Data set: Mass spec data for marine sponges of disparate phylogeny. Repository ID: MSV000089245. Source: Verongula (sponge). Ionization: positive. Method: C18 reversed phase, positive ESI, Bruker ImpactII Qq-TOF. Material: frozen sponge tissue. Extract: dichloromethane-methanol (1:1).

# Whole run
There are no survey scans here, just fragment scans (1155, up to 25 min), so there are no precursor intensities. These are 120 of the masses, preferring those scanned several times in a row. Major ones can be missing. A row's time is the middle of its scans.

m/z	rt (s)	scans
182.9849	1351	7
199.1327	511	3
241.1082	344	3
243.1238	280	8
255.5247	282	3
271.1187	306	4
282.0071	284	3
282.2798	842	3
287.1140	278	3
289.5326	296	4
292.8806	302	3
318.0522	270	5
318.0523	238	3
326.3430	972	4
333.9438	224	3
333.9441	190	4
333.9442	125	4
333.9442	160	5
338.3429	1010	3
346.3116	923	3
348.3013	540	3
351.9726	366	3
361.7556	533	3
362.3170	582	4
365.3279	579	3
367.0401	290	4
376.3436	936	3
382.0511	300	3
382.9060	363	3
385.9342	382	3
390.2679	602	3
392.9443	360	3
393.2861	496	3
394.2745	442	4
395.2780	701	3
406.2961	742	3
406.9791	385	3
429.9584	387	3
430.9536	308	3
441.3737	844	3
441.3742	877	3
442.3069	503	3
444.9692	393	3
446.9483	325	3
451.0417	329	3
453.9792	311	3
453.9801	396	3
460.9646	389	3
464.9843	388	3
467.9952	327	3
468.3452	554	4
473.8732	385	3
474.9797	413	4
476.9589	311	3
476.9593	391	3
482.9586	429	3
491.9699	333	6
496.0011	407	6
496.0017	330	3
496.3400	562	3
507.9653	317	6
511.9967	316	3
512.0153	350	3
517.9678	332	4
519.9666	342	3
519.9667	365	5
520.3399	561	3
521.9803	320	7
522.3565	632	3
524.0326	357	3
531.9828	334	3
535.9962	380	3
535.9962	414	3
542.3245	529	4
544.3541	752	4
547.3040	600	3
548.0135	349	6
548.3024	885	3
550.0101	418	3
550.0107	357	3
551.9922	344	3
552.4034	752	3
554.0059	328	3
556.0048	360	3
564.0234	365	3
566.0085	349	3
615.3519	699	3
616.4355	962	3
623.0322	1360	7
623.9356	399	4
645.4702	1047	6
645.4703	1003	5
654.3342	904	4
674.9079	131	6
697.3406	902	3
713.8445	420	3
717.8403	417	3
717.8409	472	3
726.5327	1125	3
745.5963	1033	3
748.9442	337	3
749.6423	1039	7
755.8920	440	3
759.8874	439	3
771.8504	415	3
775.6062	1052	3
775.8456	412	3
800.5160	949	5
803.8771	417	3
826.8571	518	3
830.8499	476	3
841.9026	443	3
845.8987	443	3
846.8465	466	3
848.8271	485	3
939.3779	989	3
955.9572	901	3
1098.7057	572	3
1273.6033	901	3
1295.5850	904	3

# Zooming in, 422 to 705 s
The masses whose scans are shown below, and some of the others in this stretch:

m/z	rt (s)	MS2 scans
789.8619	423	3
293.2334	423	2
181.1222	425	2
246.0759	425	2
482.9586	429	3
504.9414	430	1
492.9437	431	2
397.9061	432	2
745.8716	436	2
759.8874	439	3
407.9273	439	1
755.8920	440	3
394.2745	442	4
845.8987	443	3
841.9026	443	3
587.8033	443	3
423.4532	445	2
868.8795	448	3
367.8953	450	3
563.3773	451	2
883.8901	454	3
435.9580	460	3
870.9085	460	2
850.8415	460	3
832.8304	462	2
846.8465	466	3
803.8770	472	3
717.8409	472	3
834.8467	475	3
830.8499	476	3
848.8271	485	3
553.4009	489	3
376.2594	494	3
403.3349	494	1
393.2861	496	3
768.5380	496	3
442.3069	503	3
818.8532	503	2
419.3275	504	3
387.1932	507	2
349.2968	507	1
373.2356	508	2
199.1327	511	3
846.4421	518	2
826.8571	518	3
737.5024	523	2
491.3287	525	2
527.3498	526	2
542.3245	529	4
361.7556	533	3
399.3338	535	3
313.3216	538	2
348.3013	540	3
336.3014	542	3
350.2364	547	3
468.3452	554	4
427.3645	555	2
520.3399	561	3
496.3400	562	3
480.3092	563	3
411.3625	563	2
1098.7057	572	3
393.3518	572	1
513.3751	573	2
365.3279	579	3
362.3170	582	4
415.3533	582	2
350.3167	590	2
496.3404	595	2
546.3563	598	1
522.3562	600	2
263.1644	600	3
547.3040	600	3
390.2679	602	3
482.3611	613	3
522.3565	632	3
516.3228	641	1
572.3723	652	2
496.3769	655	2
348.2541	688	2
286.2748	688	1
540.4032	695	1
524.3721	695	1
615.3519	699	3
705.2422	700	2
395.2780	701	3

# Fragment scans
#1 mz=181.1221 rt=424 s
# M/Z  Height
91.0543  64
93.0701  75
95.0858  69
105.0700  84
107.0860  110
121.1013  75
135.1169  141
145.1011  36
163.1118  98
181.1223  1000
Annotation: Formula C11H16O2, ion [M+H]+. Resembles Dihydroactinidiolide (CC1(C)CCCC2(C)OC(=O)C=C12) but not peak for peak; possibly an isomer.
Annotated peaks: 181.1223: C11H17O2+ (precursor); 163.1118: C11H15O+; 145.1011: C11H13+; 135.1169: C10H15+; 121.1013: C9H13+; 107.0860: C8H11+; 105.0700: C8H9+; 95.0858: C7H11+; 93.0701: C7H9+; 91.0543: C7H7+

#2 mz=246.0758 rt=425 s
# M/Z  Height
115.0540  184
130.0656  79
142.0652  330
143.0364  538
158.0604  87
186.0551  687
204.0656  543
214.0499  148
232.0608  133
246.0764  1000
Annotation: C13H12NO4+; most likely C13H11NO4 as [M+H]+. No structure assigned. Estimated probability 0.97.
Annotated peaks: 246.0764: C13H12NO4+ (precursor); 232.0608: C12H10NO4+; 214.0499: C12H8NO3+; 204.0656: C11H10NO3+; 186.0551: C11H8NO2+; 158.0604: C10H8NO+; 143.0364: C9H5NO+•; 142.0652: C10H8N+; 130.0656: C9H8N+; 115.0540: C9H7+
Structure candidates for C13H11NO4 [M+H]+, most likely first: 13% dimethyl quinoline-2,3-dicarboxylate, COC(=O)c1cc2ccccc2nc1C(=O)OC; 87% something else

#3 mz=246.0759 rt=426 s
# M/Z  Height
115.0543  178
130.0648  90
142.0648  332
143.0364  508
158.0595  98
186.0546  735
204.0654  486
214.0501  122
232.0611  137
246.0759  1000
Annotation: C13H12NO4+; most likely C13H11NO4 as [M+H]+. No structure assigned. Estimated probability 0.97.
Annotated peaks: 246.0759: C13H12NO4+ (precursor); 232.0611: C12H10NO4+; 214.0501: C12H8NO3+; 204.0654: C11H10NO3+; 186.0546: C11H8NO2+; 158.0595: C10H8NO+; 143.0364: C9H5NO+•; 142.0648: C10H8N+; 130.0648: C9H8N+; 115.0543: C9H7+
Structure candidates for C13H11NO4 [M+H]+, most likely first: 13% dimethyl quinoline-2,3-dicarboxylate, COC(=O)c1cc2ccccc2nc1C(=O)OC; 87% something else

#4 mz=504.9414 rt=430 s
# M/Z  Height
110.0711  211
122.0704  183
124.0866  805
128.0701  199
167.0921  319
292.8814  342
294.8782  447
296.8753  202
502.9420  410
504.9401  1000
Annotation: Low-mass fragments fit 124.0866 C6H10N3+, 110.0711 C5H8N3+.

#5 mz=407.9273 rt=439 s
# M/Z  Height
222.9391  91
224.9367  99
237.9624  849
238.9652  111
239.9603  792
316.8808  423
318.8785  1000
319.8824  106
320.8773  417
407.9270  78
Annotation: Likely inorganic or metal-containing ion. Estimated probability 0.80.

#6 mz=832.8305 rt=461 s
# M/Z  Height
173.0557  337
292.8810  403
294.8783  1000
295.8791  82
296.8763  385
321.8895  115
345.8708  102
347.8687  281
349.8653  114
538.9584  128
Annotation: Low-mass fragments fit 173.0557 C6H9N2O4+.

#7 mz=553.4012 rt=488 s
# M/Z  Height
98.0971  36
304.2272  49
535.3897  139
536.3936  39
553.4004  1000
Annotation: The ion is C34H53N2O4+. Estimated probability 0.93.
Annotated peaks: 553.4004: C34H53N2O4+ (precursor); 535.3897: C34H51N2O3+; 304.2272: C19H30NO2+; 98.0971: C6H12N+
Structure candidates for C34H52N2O4 [M+H]+, most likely first: 33% CCCCCCOc1ccc(C(CCCCCCCCC(=NO)c2ccc(OCCCCCC)cc2)=NO)cc1; 3% CC(=O)OC1C(O)C=CC=CCC=CCCCN2CC3CC4C(C=O)CCCCCCCCCN5CCC3C12C45 (in silico); 64% something else

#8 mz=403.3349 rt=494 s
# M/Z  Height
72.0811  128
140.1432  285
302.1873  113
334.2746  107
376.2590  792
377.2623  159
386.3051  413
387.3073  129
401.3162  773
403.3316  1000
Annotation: Low-mass fragments fit 140.1432 C9H18N+, 72.0811 C4H10N+.

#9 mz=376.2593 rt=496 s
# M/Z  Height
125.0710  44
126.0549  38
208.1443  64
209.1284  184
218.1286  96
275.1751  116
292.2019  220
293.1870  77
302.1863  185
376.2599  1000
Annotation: Likely CC(C)(C)C(=O)Nc1cc(NC(=O)C(C)(C)C)cc(NC(=O)C(C)(C)C)c1 (C21H33N3O3, [M+H]+). Estimated probability 0.71.
Annotated peaks: 376.2599: C21H34N3O3+ (precursor); 302.1863: C17H24N3O2+; 293.1870: C16H25N2O3+; 292.2019: C16H26N3O2+; 275.1751: C16H23N2O2+; 218.1286: C12H16N3O+; 209.1284: C11H17N2O2+; 208.1443: C11H18N3O+; 126.0549: C6H8NO2+; 125.0710: C6H9N2O+
Structure candidates for C21H33N3O3 [M+H]+, most likely first: 71% CC(C)(C)C(=O)Nc1cc(NC(=O)C(C)(C)C)cc(NC(=O)C(C)(C)C)c1; 29% something else

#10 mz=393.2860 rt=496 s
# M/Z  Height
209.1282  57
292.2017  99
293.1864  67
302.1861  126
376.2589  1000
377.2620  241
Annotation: Comes out with scan 9, and the two masses fit one molecule, C21H33N3O3, as [M+H]+ there and [M+NH4]+ here. So this ion is probably C21H37N4O3+.
Annotated peaks: 376.2589: C21H34N3O3+; 293.1864: C16H25N2O3+; 292.2017: C16H26N3O2+; 209.1282: C11H17N2O2+

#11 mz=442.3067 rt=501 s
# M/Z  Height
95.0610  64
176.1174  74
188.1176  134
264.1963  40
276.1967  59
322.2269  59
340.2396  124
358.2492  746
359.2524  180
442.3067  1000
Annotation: C26H40N3O3+; most likely C26H39N3O3 as [M+H]+. No structure assigned. Estimated probability 0.96.
Annotated peaks: 442.3067: C26H40N3O3+ (precursor); 358.2492: C21H32N3O2+; 340.2396: C21H30N3O+; 322.2269: C21H28N3+; 276.1967: C17H26NO2+; 264.1963: C16H26NO2+; 95.0610: C5H7N2+

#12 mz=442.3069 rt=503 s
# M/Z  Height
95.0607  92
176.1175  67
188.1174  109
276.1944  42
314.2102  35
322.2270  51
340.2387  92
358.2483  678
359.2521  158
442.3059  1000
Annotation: C26H40N3O3+; most likely C26H39N3O3 as [M+H]+. No structure assigned. Estimated probability 0.96.
Annotated peaks: 442.3059: C26H40N3O3+ (precursor); 358.2483: C21H32N3O2+; 340.2387: C21H30N3O+; 322.2270: C21H28N3+; 95.0607: C5H7N2+

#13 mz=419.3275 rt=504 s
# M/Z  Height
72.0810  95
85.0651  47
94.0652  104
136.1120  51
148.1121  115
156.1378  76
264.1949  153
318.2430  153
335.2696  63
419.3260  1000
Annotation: The ion is C25H43N2O3+. Estimated probability 0.94.
Annotated peaks: 419.3260: C25H43N2O3+ (precursor); 335.2696: C20H35N2O2+; 318.2430: C20H32NO2+; 156.1378: C9H18NO+; 148.1121: C10H14N+; 136.1120: C9H14N+; 94.0652: C6H8N+; 85.0651: C5H9O+; 72.0810: C4H10N+

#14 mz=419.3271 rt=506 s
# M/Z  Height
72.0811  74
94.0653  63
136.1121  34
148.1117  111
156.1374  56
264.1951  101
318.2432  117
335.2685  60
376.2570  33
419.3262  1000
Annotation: The ion is C25H43N2O3+. Estimated probability 0.94.
Annotated peaks: 419.3262: C25H43N2O3+ (precursor); 335.2685: C20H35N2O2+; 318.2432: C20H32NO2+; 264.1951: C16H26NO2+; 148.1117: C10H14N+; 136.1121: C9H14N+; 94.0653: C6H8N+; 72.0811: C4H10N+

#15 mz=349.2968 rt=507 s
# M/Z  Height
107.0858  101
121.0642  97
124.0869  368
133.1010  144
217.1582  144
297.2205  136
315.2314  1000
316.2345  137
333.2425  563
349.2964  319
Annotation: Low-mass fragments fit 133.1010 C10H13+, 124.0869 C6H10N3+, 107.0858 C8H11+.

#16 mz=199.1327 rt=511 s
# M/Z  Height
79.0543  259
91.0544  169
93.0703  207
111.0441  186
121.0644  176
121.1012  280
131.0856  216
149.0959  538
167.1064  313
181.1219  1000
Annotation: The ion is C11H19O3+. Estimated probability 1.00.
Annotated peaks: 181.1219: C11H17O2+; 167.1064: C10H15O2+; 149.0959: C10H13O+; 131.0856: C10H11+; 121.1012: C9H13+; 121.0644: C8H9O+; 111.0441: C6H7O2+; 93.0703: C7H9+; 91.0544: C7H7+; 79.0543: C6H7+

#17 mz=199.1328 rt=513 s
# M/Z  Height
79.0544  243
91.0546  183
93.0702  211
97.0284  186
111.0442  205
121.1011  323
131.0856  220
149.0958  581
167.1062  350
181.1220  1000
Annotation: The ion is C11H19O3+. Estimated probability 1.00.
Annotated peaks: 181.1220: C11H17O2+; 167.1062: C10H15O2+; 149.0958: C10H13O+; 131.0856: C10H11+; 121.1011: C9H13+; 111.0442: C6H7O2+; 97.0284: C5H5O2+; 93.0702: C7H9+; 91.0546: C7H7+; 79.0544: C6H7+

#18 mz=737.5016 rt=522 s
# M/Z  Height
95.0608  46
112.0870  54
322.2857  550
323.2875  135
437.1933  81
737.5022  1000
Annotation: Low-mass fragments fit 112.0870 C5H10N3+, 95.0608 C5H7N2+.

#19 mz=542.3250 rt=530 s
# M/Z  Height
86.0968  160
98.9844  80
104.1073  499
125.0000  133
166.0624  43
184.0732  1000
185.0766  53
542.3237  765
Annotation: lysophosphatidylcholine; LPC 20:5; C28H48NO7P; [M+H]+.
Annotated peaks: 542.3237: C28H49NO7P+ (precursor); 184.0732: C5H15NO4P+; 166.0624: C5H13NO3P+; 125.0000: C2H6O4P+; 104.1073: C5H14NO+; 98.9844: H4O4P+; 86.0968: C5H12N+

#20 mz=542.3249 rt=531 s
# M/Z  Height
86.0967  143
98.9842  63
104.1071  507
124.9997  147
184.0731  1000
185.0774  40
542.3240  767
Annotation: Lipid: LPC 20:5 (C28H48NO7P, [M+H]+). Double-bond position and branching are not determined.
Annotated peaks: 542.3240: C28H49NO7P+ (precursor); 184.0731: C5H15NO4P+; 124.9997: C2H6O4P+; 104.1071: C5H14NO+; 98.9842: H4O4P+; 86.0967: C5H12N+

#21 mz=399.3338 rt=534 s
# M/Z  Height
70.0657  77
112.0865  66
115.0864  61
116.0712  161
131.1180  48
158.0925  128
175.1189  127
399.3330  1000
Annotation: C21H43N4O3+; most likely C21H42N4O3 as [M+H]+. No structure assigned. Estimated probability 0.98.
Annotated peaks: 399.3330: C21H43N4O3+ (precursor); 175.1189: C6H15N4O2+; 158.0925: C6H12N3O2+; 131.1180: C6H15N2O+; 116.0712: C5H10NO2+; 115.0864: C5H11N2O+; 112.0865: C5H10N3+; 70.0657: C4H8N+

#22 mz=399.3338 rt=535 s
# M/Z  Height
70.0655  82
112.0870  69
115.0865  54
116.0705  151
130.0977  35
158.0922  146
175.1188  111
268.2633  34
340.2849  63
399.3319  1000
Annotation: C21H43N4O3+; most likely C21H42N4O3 as [M+H]+. No structure assigned. Estimated probability 0.98. Class: Carboxylic acids and derivatives.
Annotated peaks: 399.3319: C21H43N4O3+ (precursor); 340.2849: C20H38NO3+; 268.2633: C17H34NO+; 175.1188: C6H15N4O2+; 158.0922: C6H12N3O2+; 130.0977: C5H12N3O+; 116.0705: C5H10NO2+; 115.0865: C5H11N2O+; 112.0870: C5H10N3+; 70.0655: C4H8N+

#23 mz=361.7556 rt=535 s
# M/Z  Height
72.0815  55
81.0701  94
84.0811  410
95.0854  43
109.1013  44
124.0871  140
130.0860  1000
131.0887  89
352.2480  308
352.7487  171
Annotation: Low-mass fragments fit 124.0871 C6H10N3+, 84.0811 C5H10N+, 81.0701 C6H9+, 72.0815 C4H10N+.

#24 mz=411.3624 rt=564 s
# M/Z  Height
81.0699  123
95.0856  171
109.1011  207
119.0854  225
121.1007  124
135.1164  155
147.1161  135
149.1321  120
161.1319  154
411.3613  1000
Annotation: C29H47O+; most likely C29H46O as [M+H]+. No structure assigned. Estimated probability 0.82.
Annotated peaks: 411.3613: C29H47O+ (precursor); 161.1319: C12H17+; 149.1321: C11H17+; 135.1164: C10H15+; 121.1007: C9H13+; 119.0854: C9H11+; 109.1011: C8H13+; 95.0856: C7H11+; 81.0699: C6H9+

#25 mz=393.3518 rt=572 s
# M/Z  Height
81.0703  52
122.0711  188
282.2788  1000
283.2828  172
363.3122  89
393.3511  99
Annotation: Low-mass fragments fit 122.0711 C6H8N3+, 81.0703 C6H9+.

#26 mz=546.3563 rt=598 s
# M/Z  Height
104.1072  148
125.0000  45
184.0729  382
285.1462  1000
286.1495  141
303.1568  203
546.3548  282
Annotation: lysophosphatidylcholine; LPC 20:3; C28H52NO7P; [M+H]+. Double-bond position and branching are not determined.
Annotated peaks: 546.3548: C28H53NO7P+ (precursor); 303.1568: C11H28O7P+; 285.1462: C11H26O6P+; 184.0729: C5H15NO4P+; 125.0000: C2H6O4P+; 104.1072: C5H14NO+

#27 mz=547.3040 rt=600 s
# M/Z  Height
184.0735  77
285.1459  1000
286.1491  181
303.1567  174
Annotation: The ion is C32H44NaO6+. Estimated probability 0.96.
Annotated peaks: 303.1567: C16H24NaO4+; 285.1459: C16H22NaO3+

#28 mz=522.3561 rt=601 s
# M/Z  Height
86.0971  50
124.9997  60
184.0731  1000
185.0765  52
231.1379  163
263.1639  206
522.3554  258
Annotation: The ion is C26H53NO7P+. Estimated probability 1.00.
Annotated peaks: 522.3554: C26H53NO7P+ (precursor); 263.1639: C16H23O3+; 231.1379: C15H19O2+; 184.0731: C5H15NO4P+; 124.9997: C2H6O4P+; 86.0971: C5H12N+

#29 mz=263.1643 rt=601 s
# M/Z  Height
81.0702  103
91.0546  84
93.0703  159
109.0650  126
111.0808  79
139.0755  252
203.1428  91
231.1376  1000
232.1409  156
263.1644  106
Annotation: The ion is C16H23O3+. Estimated probability 1.00.
Annotated peaks: 263.1644: C16H23O3+ (precursor); 231.1376: C15H19O2+; 203.1428: C14H19O+; 139.0755: C8H11O2+; 111.0808: C7H11O+; 109.0650: C7H9O+; 93.0703: C7H9+; 91.0546: C7H7+; 81.0702: C6H9+

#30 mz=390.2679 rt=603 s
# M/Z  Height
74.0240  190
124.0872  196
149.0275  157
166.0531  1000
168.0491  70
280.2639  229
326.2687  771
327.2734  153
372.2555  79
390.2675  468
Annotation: C20H40NO4S+; most likely C20H39NO4S as [M+H]+. No structure assigned. Estimated probability 0.98.
Annotated peaks: 390.2675: C20H40NO4S+ (precursor); 326.2687: C19H36NO3+; 280.2639: C18H34NO+; 168.0491: C8H10NOS+; 166.0531: C5H12NO3S+; 149.0275: C5H9O3S+; 74.0240: C2H4NO2+
Structure candidates for C20H39NO4S [M+H]+, most likely first: 14% 4-methylsulfinyl-2-(pentadecanoylamino)butanoic acid, CCCCCCCCCCCCCCC(=O)NC(CCS(C)=O)C(=O)O (in silico); 86% something else

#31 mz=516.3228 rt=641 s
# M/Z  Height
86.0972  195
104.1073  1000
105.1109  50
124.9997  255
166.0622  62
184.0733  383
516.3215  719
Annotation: Formula candidates: C30H47NO4P+ 0.67. If right, neutral C30H46NO4P, [M+H]+. If C30H47NO4P+: fragments: 184.0733 C5H15NO4P+, 166.0622 C5H13NO3P+, 124.9997 C2H6O4P+, 104.1073 C5H14NO+, 86.0972 C5H12N+.

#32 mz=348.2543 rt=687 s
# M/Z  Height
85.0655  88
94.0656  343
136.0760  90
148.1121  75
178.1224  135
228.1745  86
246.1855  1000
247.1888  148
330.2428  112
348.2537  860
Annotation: The ion is C21H34NO3+. Estimated probability 1.00.
Annotated peaks: 348.2537: C21H34NO3+ (precursor); 330.2428: C21H32NO2+; 246.1855: C16H24NO+; 228.1745: C16H22N+; 178.1224: C11H16NO+; 148.1121: C10H14N+; 136.0760: C8H10NO+; 94.0656: C6H8N+; 85.0655: C5H9O+

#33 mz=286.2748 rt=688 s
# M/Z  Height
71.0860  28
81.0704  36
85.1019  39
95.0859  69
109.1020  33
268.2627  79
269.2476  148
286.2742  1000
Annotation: Likely Pentadecanoyl Ethanolamide, CCCCCCCCCCCCCCC(=O)NCCO or a close isomer (C17H35NO2, [M+H]+). Estimated probability 0.84.
Annotated peaks: 286.2742: C17H36NO2+ (precursor); 269.2476: C17H33O2+; 268.2627: C17H34NO+; 109.1020: C8H13+; 95.0859: C7H11+; 85.1019: C6H13+; 81.0704: C6H9+; 71.0860: C5H11+
Structure candidates for C17H35NO2 [M+H]+, most likely first: 13% Pentadecanoyl Ethanolamide, CCCCCCCCCCCCCCC(=O)NCCO; 87% something else

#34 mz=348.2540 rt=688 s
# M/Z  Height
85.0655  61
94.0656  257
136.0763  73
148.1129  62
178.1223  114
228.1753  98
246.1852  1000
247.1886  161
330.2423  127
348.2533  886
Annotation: The ion is C21H34NO3+. Estimated probability 1.00.
Annotated peaks: 348.2533: C21H34NO3+ (precursor); 330.2423: C21H32NO2+; 246.1852: C16H24NO+; 228.1753: C16H22N+; 178.1223: C11H16NO+; 148.1129: C10H14N+; 136.0763: C8H10NO+; 94.0656: C6H8N+; 85.0655: C5H9O+

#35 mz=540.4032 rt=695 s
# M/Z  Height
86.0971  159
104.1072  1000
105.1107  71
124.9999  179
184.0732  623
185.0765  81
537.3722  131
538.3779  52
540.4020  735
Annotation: C27H59NO7P+; most likely C27H58NO7P as [M+H]+. No structure assigned. Estimated probability 0.98.
Annotated peaks: 540.4020: C27H59NO7P+ (precursor); 184.0732: C5H15NO4P+; 124.9999: C2H6O4P+; 104.1072: C5H14NO+; 86.0971: C5H12N+
Structure candidates for C27H58NO7P [M+H]+, most likely first: 12% CCCCCCCCCCCCCCCCC(COCC(O)COP(=O)([O-])OCC[N+](C)(C)C)OC (in silico); 4% CCCCCCCCCCCCCCCCCC(O)COCC(O)COP(=O)([O-])OCC[N+](C)(C)C (in silico); 84% something else

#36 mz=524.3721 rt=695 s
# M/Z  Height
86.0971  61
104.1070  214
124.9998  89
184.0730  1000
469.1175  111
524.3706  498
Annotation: LPC 18:0, C26H54NO7P, [M+H]+; lysophosphatidylcholine by its class-specific fragments.
Annotated peaks: 524.3706: C26H55NO7P+ (precursor); 184.0730: C5H15NO4P+; 124.9998: C2H6O4P+; 104.1070: C5H14NO+; 86.0971: C5H12N+

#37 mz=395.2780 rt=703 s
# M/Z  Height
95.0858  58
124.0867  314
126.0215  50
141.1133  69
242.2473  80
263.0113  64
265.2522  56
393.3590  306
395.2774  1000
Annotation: Low-mass fragments fit 141.1133 C6H13N4+, 124.0867 C6H10N3+, 95.0858 C7H11+.

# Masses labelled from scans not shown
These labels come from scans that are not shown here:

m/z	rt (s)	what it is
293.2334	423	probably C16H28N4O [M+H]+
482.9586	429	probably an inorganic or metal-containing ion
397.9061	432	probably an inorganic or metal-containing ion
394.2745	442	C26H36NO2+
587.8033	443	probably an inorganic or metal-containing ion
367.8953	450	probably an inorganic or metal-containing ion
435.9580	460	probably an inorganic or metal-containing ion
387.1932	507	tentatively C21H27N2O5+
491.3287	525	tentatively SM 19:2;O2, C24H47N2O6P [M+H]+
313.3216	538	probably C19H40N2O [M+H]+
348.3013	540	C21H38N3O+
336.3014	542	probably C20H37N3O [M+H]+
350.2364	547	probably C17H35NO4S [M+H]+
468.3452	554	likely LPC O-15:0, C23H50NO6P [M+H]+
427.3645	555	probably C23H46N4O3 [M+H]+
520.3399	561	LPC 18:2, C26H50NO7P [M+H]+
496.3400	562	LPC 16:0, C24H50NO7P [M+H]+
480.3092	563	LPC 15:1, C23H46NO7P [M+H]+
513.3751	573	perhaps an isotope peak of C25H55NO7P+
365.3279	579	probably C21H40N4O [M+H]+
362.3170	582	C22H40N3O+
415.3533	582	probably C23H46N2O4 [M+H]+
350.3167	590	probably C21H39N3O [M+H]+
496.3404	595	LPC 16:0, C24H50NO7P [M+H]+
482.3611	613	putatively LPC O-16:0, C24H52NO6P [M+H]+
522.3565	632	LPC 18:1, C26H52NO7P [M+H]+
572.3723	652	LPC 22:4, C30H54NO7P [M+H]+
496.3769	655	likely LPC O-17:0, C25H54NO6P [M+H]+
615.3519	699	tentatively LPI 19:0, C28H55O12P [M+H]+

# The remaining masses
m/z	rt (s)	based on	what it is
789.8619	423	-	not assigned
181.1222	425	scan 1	tentatively Dihydroactinidiolide or an isomer, C11H16O2 [M+H]+
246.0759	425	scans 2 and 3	probably C13H11NO4 [M+H]+
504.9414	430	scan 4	not assigned
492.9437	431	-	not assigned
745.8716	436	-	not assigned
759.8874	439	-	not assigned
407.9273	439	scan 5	probably an inorganic or metal-containing ion
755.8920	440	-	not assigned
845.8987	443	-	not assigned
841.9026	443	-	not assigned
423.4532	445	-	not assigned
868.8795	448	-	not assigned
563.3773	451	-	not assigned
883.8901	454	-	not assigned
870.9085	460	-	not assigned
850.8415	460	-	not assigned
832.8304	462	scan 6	not assigned
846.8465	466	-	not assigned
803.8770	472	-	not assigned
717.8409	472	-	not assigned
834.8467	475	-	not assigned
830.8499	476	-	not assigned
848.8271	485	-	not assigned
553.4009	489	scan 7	C34H53N2O4+
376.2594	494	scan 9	likely CC(C)(C)C(=O)Nc1cc(NC(=O)C(C)(C)C)cc(NC(=O)C(C)(C)C)c1, C21H33N3O3 [M+H]+, usually a lab contaminant
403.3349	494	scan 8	not assigned
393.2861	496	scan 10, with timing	probably [M+NH4]+ of the molecule that gives 376.2594 (C21H33N3O3), usually a lab contaminant
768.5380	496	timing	probably [2M+NH4]+ of the molecule that gives 376.2594 (C21H33N3O3), usually a lab contaminant
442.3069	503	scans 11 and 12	probably C26H39N3O3 [M+H]+
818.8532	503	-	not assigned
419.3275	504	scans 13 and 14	C25H43N2O3+
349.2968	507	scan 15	not assigned
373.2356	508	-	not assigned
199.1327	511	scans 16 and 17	C11H19O3+
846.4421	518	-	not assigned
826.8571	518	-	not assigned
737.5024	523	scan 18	not assigned
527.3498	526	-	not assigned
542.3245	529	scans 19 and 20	LPC 20:5, C28H48NO7P [M+H]+
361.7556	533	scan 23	not assigned
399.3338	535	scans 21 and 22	probably C21H42N4O3 [M+H]+
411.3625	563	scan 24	probably C29H46O [M+H]+
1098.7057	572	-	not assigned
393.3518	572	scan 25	not assigned
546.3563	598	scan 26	LPC 20:3, C28H52NO7P [M+H]+
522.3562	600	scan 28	C26H53NO7P+
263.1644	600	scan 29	C16H23O3+
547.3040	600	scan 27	C32H44NaO6+
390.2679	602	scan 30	probably C20H39NO4S [M+H]+
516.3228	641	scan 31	not assigned
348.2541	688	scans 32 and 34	C21H34NO3+
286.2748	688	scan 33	likely Pentadecanoyl Ethanolamide or an isomer, C17H35NO2 [M+H]+
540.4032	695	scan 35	probably C27H58NO7P [M+H]+
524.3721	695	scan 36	LPC 18:0, C26H54NO7P [M+H]+
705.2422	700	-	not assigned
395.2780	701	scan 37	not assigned

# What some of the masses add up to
- At 494 s, 3 masses probably come from one molecule, likely CC(C)(C)C(=O)Nc1cc(NC(=O)C(C)(C)C)cc(NC(=O)C(C)(C)C)c1 (C21H33N3O3), usually a lab contaminant: 376.2594 [M+H]+, 393.2861 [M+NH4]+ and 768.5380 [2M+NH4]+.